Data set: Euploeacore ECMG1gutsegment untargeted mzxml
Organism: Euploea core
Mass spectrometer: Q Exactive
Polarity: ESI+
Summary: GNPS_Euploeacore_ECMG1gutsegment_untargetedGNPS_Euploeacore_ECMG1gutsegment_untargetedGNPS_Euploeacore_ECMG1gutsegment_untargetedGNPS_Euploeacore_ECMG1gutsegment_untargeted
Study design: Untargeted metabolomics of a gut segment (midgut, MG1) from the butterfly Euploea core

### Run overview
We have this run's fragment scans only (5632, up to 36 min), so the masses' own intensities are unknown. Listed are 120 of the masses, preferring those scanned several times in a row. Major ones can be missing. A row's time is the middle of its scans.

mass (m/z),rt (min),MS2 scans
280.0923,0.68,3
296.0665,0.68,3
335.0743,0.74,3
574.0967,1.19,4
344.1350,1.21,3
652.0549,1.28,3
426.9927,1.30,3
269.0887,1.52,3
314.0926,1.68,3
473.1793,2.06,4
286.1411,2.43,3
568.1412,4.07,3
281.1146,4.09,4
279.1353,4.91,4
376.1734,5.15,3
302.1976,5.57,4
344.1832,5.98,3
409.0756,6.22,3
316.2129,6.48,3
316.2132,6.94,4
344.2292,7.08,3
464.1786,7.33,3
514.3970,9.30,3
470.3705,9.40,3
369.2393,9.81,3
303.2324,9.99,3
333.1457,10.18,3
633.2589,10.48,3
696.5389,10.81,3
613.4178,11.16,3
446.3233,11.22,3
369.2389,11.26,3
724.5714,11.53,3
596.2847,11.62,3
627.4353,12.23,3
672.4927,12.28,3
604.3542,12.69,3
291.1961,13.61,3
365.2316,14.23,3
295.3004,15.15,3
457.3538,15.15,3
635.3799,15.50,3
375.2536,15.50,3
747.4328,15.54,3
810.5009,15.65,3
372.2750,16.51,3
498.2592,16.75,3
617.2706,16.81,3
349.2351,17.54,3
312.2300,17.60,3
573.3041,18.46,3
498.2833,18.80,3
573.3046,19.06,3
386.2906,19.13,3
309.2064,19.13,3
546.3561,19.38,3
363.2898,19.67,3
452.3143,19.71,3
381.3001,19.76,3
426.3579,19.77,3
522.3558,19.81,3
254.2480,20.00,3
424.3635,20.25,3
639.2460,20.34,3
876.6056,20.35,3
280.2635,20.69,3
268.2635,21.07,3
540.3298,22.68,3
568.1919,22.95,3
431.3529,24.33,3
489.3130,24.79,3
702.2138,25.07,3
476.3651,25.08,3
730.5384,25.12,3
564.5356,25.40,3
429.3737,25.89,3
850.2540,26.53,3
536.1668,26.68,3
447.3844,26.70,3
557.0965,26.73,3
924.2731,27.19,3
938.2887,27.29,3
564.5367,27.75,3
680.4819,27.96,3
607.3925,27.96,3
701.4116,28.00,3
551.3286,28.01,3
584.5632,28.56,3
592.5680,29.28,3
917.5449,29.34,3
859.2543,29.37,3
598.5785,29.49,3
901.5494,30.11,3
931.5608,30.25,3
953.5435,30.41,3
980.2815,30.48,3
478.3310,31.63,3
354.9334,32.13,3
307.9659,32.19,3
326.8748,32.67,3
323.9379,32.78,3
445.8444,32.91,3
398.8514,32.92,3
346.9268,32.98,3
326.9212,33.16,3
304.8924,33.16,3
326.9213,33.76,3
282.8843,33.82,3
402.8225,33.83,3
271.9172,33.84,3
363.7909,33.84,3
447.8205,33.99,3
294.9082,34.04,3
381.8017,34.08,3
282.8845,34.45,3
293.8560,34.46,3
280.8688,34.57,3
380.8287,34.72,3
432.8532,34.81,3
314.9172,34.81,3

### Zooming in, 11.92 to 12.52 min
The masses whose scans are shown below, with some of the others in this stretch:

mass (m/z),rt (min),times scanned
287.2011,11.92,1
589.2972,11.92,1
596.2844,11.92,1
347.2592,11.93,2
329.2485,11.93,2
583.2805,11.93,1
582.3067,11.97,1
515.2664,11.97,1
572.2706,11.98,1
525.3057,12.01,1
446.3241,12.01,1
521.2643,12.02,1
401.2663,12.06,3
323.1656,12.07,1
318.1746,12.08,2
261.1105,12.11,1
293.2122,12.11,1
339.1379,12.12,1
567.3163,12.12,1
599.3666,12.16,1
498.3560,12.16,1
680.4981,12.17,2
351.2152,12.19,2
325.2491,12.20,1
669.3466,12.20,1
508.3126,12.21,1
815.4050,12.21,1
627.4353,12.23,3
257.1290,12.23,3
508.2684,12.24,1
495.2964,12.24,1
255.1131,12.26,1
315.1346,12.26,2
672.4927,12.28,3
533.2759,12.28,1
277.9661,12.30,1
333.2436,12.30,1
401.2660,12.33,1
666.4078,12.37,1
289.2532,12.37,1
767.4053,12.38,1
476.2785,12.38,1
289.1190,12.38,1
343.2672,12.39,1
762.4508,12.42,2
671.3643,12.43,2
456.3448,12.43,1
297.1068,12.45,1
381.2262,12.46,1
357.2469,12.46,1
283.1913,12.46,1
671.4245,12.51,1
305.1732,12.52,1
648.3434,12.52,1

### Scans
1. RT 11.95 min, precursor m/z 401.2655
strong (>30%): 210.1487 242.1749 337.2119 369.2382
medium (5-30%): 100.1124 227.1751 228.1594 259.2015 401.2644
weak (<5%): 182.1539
Ion formula C20H37N2O6+; adduct and structure open. Confidence 1.00.
Peak assignments:
  100.1124: C6H14N+
  210.1487: C12H20NO2+
  227.1751: C12H23N2O2+
  228.1594: C12H22NO3+
  242.1749: C13H24NO3+
  259.2015: C13H27N2O3+
  337.2119: C18H29N2O4+
  369.2382: C19H33N2O5+ (CH4O lost)
  401.2644: C20H37N2O6+ precursor

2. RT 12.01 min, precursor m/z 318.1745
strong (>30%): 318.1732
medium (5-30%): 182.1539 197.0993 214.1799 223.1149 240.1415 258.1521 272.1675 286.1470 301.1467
Ion C15H28NO4S+, likely [M+H]+ of C15H27NO4S; structure open. Confidence 0.92.
Peak assignments:
  182.1539: C11H20NO+
  197.0993: C11H17OS+
  214.1799: C12H24NO2+
  223.1149: C13H19OS+
  240.1415: C13H22NOS+ (C2H6O3 lost)
  258.1521: C13H24NO2S+ (C2H4O2 lost)
  272.1675: C14H26NO2S+ (CH2O2 lost)
  286.1470: C14H24NO3S+ (CH4O lost)
  301.1467: C15H25O4S+ (NH3 lost)
  318.1732: C15H28NO4S+ precursor
Possible structures for C15H27NO4S [M+H]+ (probability):
  COC(=O)CCCCCCCCCC1NC(C(=O)O)CS1 (in silico), p=0.18
  other, p=0.82

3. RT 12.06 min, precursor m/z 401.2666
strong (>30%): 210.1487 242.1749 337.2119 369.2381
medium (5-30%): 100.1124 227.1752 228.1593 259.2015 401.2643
Ion C20H37N2O6+, likely [M+H]+ of C20H36N2O6; structure open. Confidence 0.98. Likely class: Fatty Acyls.
Peak assignments:
  100.1124: C6H14N+
  210.1487: C12H20NO2+
  227.1752: C12H23N2O2+
  228.1593: C12H22NO3+
  242.1749: C13H24NO3+
  259.2015: C13H27N2O3+
  337.2119: C18H29N2O4+
  369.2381: C19H33N2O5+ (CH4O lost)
  401.2643: C20H37N2O6+ precursor
Possible structures for C20H36N2O6 [M+H]+ (probability):
  COC(=O)CCCCC(=O)NCCCCCCNC(=O)CCCCC(=O)OC, p=0.24
  O=C(O)CCCCCC(=O)NCCCCCCNC(=O)CCCCCC(=O)O, p=0.03
  other, p=0.73

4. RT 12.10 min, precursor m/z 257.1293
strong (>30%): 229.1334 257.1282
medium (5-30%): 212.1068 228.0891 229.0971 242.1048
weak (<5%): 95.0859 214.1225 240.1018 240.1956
Ion formula C15H17N2O2+; adduct and structure open. Confidence 1.00.
Peak assignments:
  95.0859: C7H11+
  212.1068: C14H14NO+ (CH3NO lost)
  214.1225: C14H16NO+ (HNCO lost)
  228.0891: C13H12N2O2+•
  229.0971: C13H13N2O2+ (C2H4 lost)
  229.1334: C14H17N2O+ (CO lost)
  240.1018: C15H14NO2+ (NH3 lost)
  242.1048: C14H14N2O2+•
  257.1282: C15H17N2O2+ precursor

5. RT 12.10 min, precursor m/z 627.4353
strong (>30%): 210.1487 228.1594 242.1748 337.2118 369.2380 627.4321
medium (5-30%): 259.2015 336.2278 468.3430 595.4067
Ion C32H59N4O8+, likely [M+H]+ of C32H58N4O8; structure open. Confidence 0.96. Likely class: Fatty Acyls.
Peak assignments:
  210.1487: C12H20NO2+
  228.1594: C12H22NO3+
  242.1748: C13H24NO3+
  259.2015: C13H27N2O3+
  336.2278: C18H30N3O3+
  337.2118: C18H29N2O4+
  369.2380: C19H33N2O5+
  468.3430: C25H46N3O5+
  595.4067: C31H55N4O7+ (CH4O lost)
  627.4321: C32H59N4O8+ precursor

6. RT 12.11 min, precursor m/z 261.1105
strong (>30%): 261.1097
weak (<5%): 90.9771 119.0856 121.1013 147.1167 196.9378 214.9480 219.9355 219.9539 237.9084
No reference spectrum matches. No formula scored well. Low-mass fragments fit 147.1167 C11H15+, 121.1013 C9H13+, 119.0856 C9H11+.

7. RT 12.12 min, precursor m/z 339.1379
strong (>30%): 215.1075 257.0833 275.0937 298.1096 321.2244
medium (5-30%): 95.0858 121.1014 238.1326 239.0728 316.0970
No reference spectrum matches. No formula scored well. Low-mass fragments fit 121.1014 C9H13+, 95.0858 C7H11+.

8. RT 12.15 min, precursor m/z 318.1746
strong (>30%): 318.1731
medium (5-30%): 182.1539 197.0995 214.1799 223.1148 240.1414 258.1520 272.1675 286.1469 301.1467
Ion C15H28NO4S+, likely [M+H]+ of C15H27NO4S; structure open. Confidence 0.92.
Peak assignments:
  182.1539: C11H20NO+
  197.0995: C11H17OS+
  214.1799: C12H24NO2+
  223.1148: C13H19OS+
  240.1414: C13H22NOS+ (C2H6O3 lost)
  258.1520: C13H24NO2S+ (C2H4O2 lost)
  272.1675: C14H26NO2S+ (CH2O2 lost)
  286.1469: C14H24NO3S+ (CH4O lost)
  301.1467: C15H25O4S+ (NH3 lost)
  318.1731: C15H28NO4S+ precursor
Possible structures for C15H27NO4S [M+H]+ (probability):
  COC(=O)CCCCCCCCCC1NC(C(=O)O)CS1 (in silico), p=0.18
  other, p=0.82

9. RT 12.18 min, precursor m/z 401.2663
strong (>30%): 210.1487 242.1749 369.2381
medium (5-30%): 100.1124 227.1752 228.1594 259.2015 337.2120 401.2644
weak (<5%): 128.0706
Ion C20H37N2O6+, likely [M+H]+ of C20H36N2O6; structure open. Confidence 0.98. Likely class: Fatty Acyls.
Peak assignments:
  100.1124: C6H14N+
  210.1487: C12H20NO2+
  227.1752: C12H23N2O2+
  228.1594: C12H22NO3+
  242.1749: C13H24NO3+
  259.2015: C13H27N2O3+
  337.2120: C18H29N2O4+
  369.2381: C19H33N2O5+ (CH4O lost)
  401.2644: C20H37N2O6+ precursor
Possible structures for C20H36N2O6 [M+H]+ (probability):
  COC(=O)CCCCC(=O)NCCCCCCNC(=O)CCCCC(=O)OC, p=0.24
  O=C(O)CCCCCC(=O)NCCCCCCNC(=O)CCCCCC(=O)O, p=0.03
  other, p=0.73

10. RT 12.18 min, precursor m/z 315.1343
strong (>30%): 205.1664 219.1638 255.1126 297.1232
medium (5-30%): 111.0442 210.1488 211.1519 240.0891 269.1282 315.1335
Ion C17H19N2O4+, likely [M+H]+ of C17H18N2O4; structure open. Confidence 0.90.
Peak assignments:
  111.0442: C6H7O2+
  240.0891: C14H12N2O2+•
  255.1126: C15H15N2O2+ (C2H4O2 lost)
  269.1282: C16H17N2O2+ (CH2O2 lost)
  297.1232: C17H17N2O3+ (H2O lost)
  315.1335: C17H19N2O4+ precursor

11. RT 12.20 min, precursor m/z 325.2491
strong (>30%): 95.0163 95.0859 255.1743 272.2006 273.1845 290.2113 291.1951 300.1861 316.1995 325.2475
Ion formula probably C18H33N2O3+. Confidence 0.65.
Peak assignments:
  95.0859: C7H11+
  272.2006: C18H26NO+ (2 H2O + NH3 lost)
  290.2113: C18H28NO2+ (H2O + NH3 lost)
  325.2475: C18H33N2O3+ precursor

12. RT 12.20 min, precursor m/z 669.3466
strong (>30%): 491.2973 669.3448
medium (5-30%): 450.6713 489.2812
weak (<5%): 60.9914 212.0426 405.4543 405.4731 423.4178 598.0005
Ion formula probably C32H54NaO13+.

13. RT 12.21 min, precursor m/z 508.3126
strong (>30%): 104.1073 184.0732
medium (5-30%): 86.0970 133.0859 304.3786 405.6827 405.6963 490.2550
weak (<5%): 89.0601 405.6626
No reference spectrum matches. No formula scored well. Low-mass fragments fit 104.1073 C5H14NO+, 86.0970 C5H12N+.

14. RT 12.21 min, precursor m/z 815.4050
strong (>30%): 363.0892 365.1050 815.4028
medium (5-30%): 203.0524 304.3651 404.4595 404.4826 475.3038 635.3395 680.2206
Tentatively Lyciumoside II, C=CC(C)(CCC=C(C)CCC=C(C)CCC=C(C)COC1OC(CO)C(O)C(O)C1OC1OC(CO)C(O)C(O)C1O)OC1OC(CO)C(O)C(O)C1O or a related isomer (C38H64O17, [M+Na]+). Confidence 0.58.
Peak assignments:
  203.0524: C6H12NaO6+
  363.0892: C12H20NaO11+
  365.1050: C12H22NaO11+
  635.3395: C32H52NaO11+
  815.4028: C38H64NaO17+ precursor

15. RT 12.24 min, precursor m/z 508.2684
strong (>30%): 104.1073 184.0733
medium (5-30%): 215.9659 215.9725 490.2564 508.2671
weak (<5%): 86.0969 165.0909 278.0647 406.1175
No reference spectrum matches. No formula scored well. Mass differences fit H2O to 490.2564. Low-mass fragments fit 104.1073 C5H14NO+.

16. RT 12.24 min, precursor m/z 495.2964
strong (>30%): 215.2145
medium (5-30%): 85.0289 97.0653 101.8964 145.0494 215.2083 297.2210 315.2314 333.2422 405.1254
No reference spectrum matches. No formula scored well. Mass differences fit C6H10O5 to 333.2422. Low-mass fragments fit 97.0653 C6H9O+, 85.0289 C4H5O2+.

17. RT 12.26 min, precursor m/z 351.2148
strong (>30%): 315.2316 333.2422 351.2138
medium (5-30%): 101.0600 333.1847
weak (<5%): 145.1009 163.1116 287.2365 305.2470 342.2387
Ion formula probably C18H32NaO5+. This spectrum alone may not be enough to confirm it.

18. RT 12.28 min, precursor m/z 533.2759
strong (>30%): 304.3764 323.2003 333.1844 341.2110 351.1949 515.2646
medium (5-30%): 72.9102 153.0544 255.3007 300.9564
Ion C29H41O9+, likely [M+H]+ of C29H40O9; structure open. Some main peaks are unassigned, so the spectrum may be mixed.

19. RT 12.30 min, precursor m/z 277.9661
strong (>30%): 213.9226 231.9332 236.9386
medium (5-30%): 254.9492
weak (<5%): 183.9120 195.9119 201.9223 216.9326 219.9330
Reads as inorganic or metal-containing ion. Confidence 0.80.

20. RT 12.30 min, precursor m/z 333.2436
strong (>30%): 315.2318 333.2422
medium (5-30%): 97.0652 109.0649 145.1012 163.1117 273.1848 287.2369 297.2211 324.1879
Ion formula C21H33O3+; adduct and structure open. Confidence 1.00.
Peak assignments:
  97.0652: C6H9O+
  109.0649: C7H9O+
  145.1012: C11H13+
  163.1117: C11H15O+
  273.1848: C18H25O2+ (C3H8O lost)
  287.2369: C20H31O+ (CH2O2 lost)
  297.2211: C21H29O+ (2 H2O lost)
  315.2318: C21H31O2+ (H2O lost)
  333.2422: C21H33O3+ precursor

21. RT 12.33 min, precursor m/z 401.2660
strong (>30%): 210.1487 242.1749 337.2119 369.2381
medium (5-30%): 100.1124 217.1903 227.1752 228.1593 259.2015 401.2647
Ion C20H37N2O6+, likely [M+H]+ of C20H36N2O6; structure open. Confidence 0.97.
Peak assignments:
  100.1124: C6H14N+
  210.1487: C12H20NO2+
  217.1903: C11H25N2O2+
  227.1752: C12H23N2O2+
  228.1593: C12H22NO3+
  242.1749: C13H24NO3+
  259.2015: C13H27N2O3+
  337.2119: C18H29N2O4+
  369.2381: C19H33N2O5+ (CH4O lost)
  401.2647: C20H37N2O6+ precursor
Possible structures for C20H36N2O6 [M+H]+ (probability):
  COC(=O)CCCCC(=O)NCCCCCCNC(=O)CCCCC(=O)OC, p=0.24
  O=C(O)CCCCCC(=O)NCCCCCCNC(=O)CCCCCC(=O)O, p=0.03
  other, p=0.73

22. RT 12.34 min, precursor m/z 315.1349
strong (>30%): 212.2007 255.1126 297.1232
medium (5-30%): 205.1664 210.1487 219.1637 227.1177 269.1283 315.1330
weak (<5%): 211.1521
Ion C17H19N2O4+, likely [M+H]+ of C17H18N2O4; structure open. Confidence 0.84.
Peak assignments:
  227.1177: C14H15N2O+ (C3H4O3 lost)
  255.1126: C15H15N2O2+ (C2H4O2 lost)
  269.1283: C16H17N2O2+ (CH2O2 lost)
  297.1232: C17H17N2O3+ (H2O lost)
  315.1330: C17H19N2O4+ precursor

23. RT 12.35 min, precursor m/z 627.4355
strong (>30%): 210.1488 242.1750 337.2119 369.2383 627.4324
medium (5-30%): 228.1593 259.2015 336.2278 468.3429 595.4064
Ion C32H59N4O8+, likely [M+H]+ of C32H58N4O8; structure open. Confidence 0.97.
Peak assignments:
  210.1488: C12H20NO2+
  228.1593: C12H22NO3+
  242.1750: C13H24NO3+
  259.2015: C13H27N2O3+
  336.2278: C18H30N3O3+
  337.2119: C18H29N2O4+
  369.2383: C19H33N2O5+
  468.3429: C25H46N3O5+
  595.4064: C31H55N4O7+ (CH4O lost)
  627.4324: C32H59N4O8+ precursor

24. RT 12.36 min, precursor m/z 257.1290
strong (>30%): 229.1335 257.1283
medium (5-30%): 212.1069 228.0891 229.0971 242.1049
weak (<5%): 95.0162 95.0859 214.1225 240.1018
Ion formula C15H17N2O2+; adduct and structure open. Confidence 1.00.
Peak assignments:
  95.0859: C7H11+
  212.1069: C14H14NO+ (CH3NO lost)
  214.1225: C14H16NO+ (HNCO lost)
  228.0891: C13H12N2O2+•
  229.0971: C13H13N2O2+ (C2H4 lost)
  229.1335: C14H17N2O+ (CO lost)
  240.1018: C15H14NO2+ (NH3 lost)
  242.1049: C14H14N2O2+•
  257.1283: C15H17N2O2+ precursor

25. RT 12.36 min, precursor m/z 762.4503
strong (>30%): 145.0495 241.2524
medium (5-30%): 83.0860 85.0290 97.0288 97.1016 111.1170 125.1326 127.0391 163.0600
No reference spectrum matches. No formula scored well. Low-mass fragments fit 127.0391 C6H7O3+, 125.1326 C9H17+, 111.1170 C8H15+, 97.1016 C7H13+, 97.0288 C5H5O2+, 85.0290 C4H5O2+, 83.0860 C6H11+.

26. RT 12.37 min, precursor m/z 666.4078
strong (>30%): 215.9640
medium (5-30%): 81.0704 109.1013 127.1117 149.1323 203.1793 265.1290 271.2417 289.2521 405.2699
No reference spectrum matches. No formula scored well. Low-mass fragments fit 149.1323 C11H17+, 109.1013 C8H13+, 81.0704 C6H9+.

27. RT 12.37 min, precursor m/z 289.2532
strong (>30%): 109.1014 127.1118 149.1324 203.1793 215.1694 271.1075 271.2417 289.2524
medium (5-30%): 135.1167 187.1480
Ion formula C20H33O+; adduct and structure open. Confidence 1.00.
Peak assignments:
  109.1014: C8H13+
  127.1118: C8H15O+
  135.1167: C10H15+
  149.1324: C11H17+
  187.1480: C14H19+
  203.1793: C15H23+ (C5H10O lost)
  271.2417: C20H31+ (H2O lost)
  289.2524: C20H33O+ precursor

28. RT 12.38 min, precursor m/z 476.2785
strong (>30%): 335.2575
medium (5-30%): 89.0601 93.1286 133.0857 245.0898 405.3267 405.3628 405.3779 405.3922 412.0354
LPE 18:3, C23H42NO7P, [M+H]+; lysophosphatidylethanolamine by its class-specific fragments.
Peak assignments:
  89.0601: C4H9O2+
  133.0857: C6H13O3+
  335.2575: C21H35O3+

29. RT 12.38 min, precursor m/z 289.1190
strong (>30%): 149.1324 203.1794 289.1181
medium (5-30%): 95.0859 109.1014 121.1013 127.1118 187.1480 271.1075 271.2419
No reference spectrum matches. No formula scored well. Mass differences fit H2O to 271.1075. Low-mass fragments fit 149.1324 C11H17+, 121.1013 C9H13+, 109.1014 C8H13+, 95.0859 C7H11+.

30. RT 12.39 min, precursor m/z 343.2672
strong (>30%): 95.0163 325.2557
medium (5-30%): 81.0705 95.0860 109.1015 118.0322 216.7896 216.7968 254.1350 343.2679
Ion formula probably C20H39O2S+. Confidence 0.57.
Peak assignments:
  81.0705: C6H9+
  95.0163: C2H7O2S+
  95.0860: C7H11+
  109.1015: C8H13+
  325.2557: C20H37OS+ (H2O lost)
  343.2679: C20H39O2S+ precursor

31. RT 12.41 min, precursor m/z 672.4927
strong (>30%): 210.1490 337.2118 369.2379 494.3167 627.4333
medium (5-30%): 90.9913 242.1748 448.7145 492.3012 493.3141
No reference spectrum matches. No formula scored well. Mass differences fit C2H7N to 627.4333.

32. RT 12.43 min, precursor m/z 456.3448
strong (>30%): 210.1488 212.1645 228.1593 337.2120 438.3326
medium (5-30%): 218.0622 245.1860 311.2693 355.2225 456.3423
Ion formula probably C24H46N3O5+. Confidence 0.57.
Peak assignments:
  210.1488: C12H20NO2+
  212.1645: C12H22NO2+
  228.1593: C12H22NO3+
  245.1860: C12H25N2O3+
  311.2693: C18H35N2O2+
  355.2225: C18H31N2O5+
  438.3326: C24H44N3O4+ (H2O lost)
  456.3423: C24H46N3O5+ precursor

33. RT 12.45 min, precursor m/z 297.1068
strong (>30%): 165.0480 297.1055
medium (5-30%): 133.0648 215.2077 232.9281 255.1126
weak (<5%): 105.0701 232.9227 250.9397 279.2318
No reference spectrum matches. Formula candidates: C17H17N2OS+, score 0.37.

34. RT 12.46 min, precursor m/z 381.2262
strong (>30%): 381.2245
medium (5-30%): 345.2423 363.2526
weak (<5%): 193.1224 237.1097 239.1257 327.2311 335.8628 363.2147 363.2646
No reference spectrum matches. No formula scored well. Mass differences fit H2O to 363.2147.

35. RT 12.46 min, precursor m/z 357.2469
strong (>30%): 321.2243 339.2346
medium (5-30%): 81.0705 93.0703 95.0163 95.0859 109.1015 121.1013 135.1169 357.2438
Formula only (level 4): ion C20H37O3S+; adduct uncertain.
Peak assignments:
  81.0705: C6H9+
  93.0703: C7H9+
  95.0163: C2H7O2S+
  95.0859: C7H11+
  109.1015: C8H13+
  121.1013: C9H13+
  135.1169: C10H15+
  321.2243: C20H33OS+ (2 H2O lost)
  339.2346: C20H35O2S+ (H2O lost)
  357.2438: C20H37O3S+ precursor

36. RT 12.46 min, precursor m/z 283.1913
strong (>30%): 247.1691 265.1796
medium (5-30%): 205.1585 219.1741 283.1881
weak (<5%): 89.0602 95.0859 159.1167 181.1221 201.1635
Ion C16H27O4+, likely [M+H]+ of C16H26O4; structure open. Confidence 0.96.
Peak assignments:
  205.1585: C14H21O+ (C2H6O3 lost)
  219.1741: C15H23O+ (CH2O2 + H2O lost)
  247.1691: C16H23O2+ (2 H2O lost)
  265.1796: C16H25O3+ (H2O lost)
  283.1881: C16H27O4+ precursor

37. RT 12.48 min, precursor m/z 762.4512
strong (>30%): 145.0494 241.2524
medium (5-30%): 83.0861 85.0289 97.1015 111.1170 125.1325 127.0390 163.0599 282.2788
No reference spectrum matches. No formula scored well. Low-mass fragments fit 125.1325 C9H17+, 111.1170 C8H15+, 97.1015 C7H13+, 85.0289 C4H5O2+, 83.0861 C6H11+.

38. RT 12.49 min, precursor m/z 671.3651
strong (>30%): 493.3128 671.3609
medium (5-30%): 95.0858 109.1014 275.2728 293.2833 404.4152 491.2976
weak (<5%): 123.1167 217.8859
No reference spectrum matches. No formula scored well. Low-mass fragments fit 123.1167 C9H15+, 109.1014 C8H13+, 95.0858 C7H11+.

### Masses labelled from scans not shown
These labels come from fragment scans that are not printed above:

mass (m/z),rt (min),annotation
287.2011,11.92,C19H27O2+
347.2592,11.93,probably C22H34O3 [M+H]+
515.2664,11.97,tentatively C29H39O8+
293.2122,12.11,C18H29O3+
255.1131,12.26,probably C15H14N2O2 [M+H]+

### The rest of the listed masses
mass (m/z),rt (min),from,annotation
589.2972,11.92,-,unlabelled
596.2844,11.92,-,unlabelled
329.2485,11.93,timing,probably [M+H-H2O]+ of the molecule that gives 347.2592 (C22H34O3)
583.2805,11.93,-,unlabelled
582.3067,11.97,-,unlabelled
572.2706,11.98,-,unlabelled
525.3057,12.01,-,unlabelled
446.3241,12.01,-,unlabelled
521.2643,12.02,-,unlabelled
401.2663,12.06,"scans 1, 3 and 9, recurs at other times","probably C20H36N2O6 [M+H]+ (perhaps background, or a peak's tail)"
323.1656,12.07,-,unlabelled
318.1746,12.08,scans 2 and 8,probably C15H27NO4S [M+H]+
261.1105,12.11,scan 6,unlabelled
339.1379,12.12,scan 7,unlabelled
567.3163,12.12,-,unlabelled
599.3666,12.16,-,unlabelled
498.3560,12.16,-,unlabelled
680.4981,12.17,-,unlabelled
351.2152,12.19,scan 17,tentatively C18H32NaO5+
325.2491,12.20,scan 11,tentatively C18H33N2O3+
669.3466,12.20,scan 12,tentatively C32H54NaO13+
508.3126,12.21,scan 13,unlabelled
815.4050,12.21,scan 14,"tentatively Lyciumoside II or an isomer, C38H64O17 [M+Na]+"
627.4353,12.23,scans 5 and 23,probably C32H58N4O8 [M+H]+
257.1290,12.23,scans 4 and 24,C15H17N2O2+
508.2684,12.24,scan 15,unlabelled
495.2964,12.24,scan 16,unlabelled
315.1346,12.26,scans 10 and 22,probably C17H18N2O4 [M+H]+
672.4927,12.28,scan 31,unlabelled
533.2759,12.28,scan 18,probably C29H40O9 [M+H]+ (the spectrum may be mixed)
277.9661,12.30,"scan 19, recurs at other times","probably an inorganic or metal-containing ion (perhaps background, or a peak's tail)"
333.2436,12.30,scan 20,C21H33O3+
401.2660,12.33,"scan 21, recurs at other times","probably C20H36N2O6 [M+H]+ (perhaps background, or a peak's tail)"
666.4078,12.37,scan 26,unlabelled
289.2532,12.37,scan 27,C20H33O+
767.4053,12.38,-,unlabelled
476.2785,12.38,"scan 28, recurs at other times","LPE 18:3, C23H42NO7P [M+H]+ (perhaps background, or a peak's tail)"
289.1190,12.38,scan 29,unlabelled
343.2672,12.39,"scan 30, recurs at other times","tentatively C20H39O2S+ (perhaps background, or a peak's tail)"
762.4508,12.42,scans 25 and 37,unlabelled
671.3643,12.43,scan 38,unlabelled
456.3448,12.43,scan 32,tentatively C24H46N3O5+
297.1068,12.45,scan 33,unlabelled
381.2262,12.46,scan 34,unlabelled
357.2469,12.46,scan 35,C20H37O3S+
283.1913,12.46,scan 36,probably C16H26O4 [M+H]+
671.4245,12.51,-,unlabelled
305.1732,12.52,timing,probably [M+Na]+ of the molecule that gives 283.1913 (C16H26O4)
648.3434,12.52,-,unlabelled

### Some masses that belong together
- At 11.93 min, 2 masses probably come from one molecule, C22H34O3: 347.2592 [M+H]+ and 329.2485 [M+H-H2O]+.
- At 12.46 min, 2 masses probably come from one molecule, C16H26O4: 283.1913 [M+H]+ and 305.1732 [M+Na]+.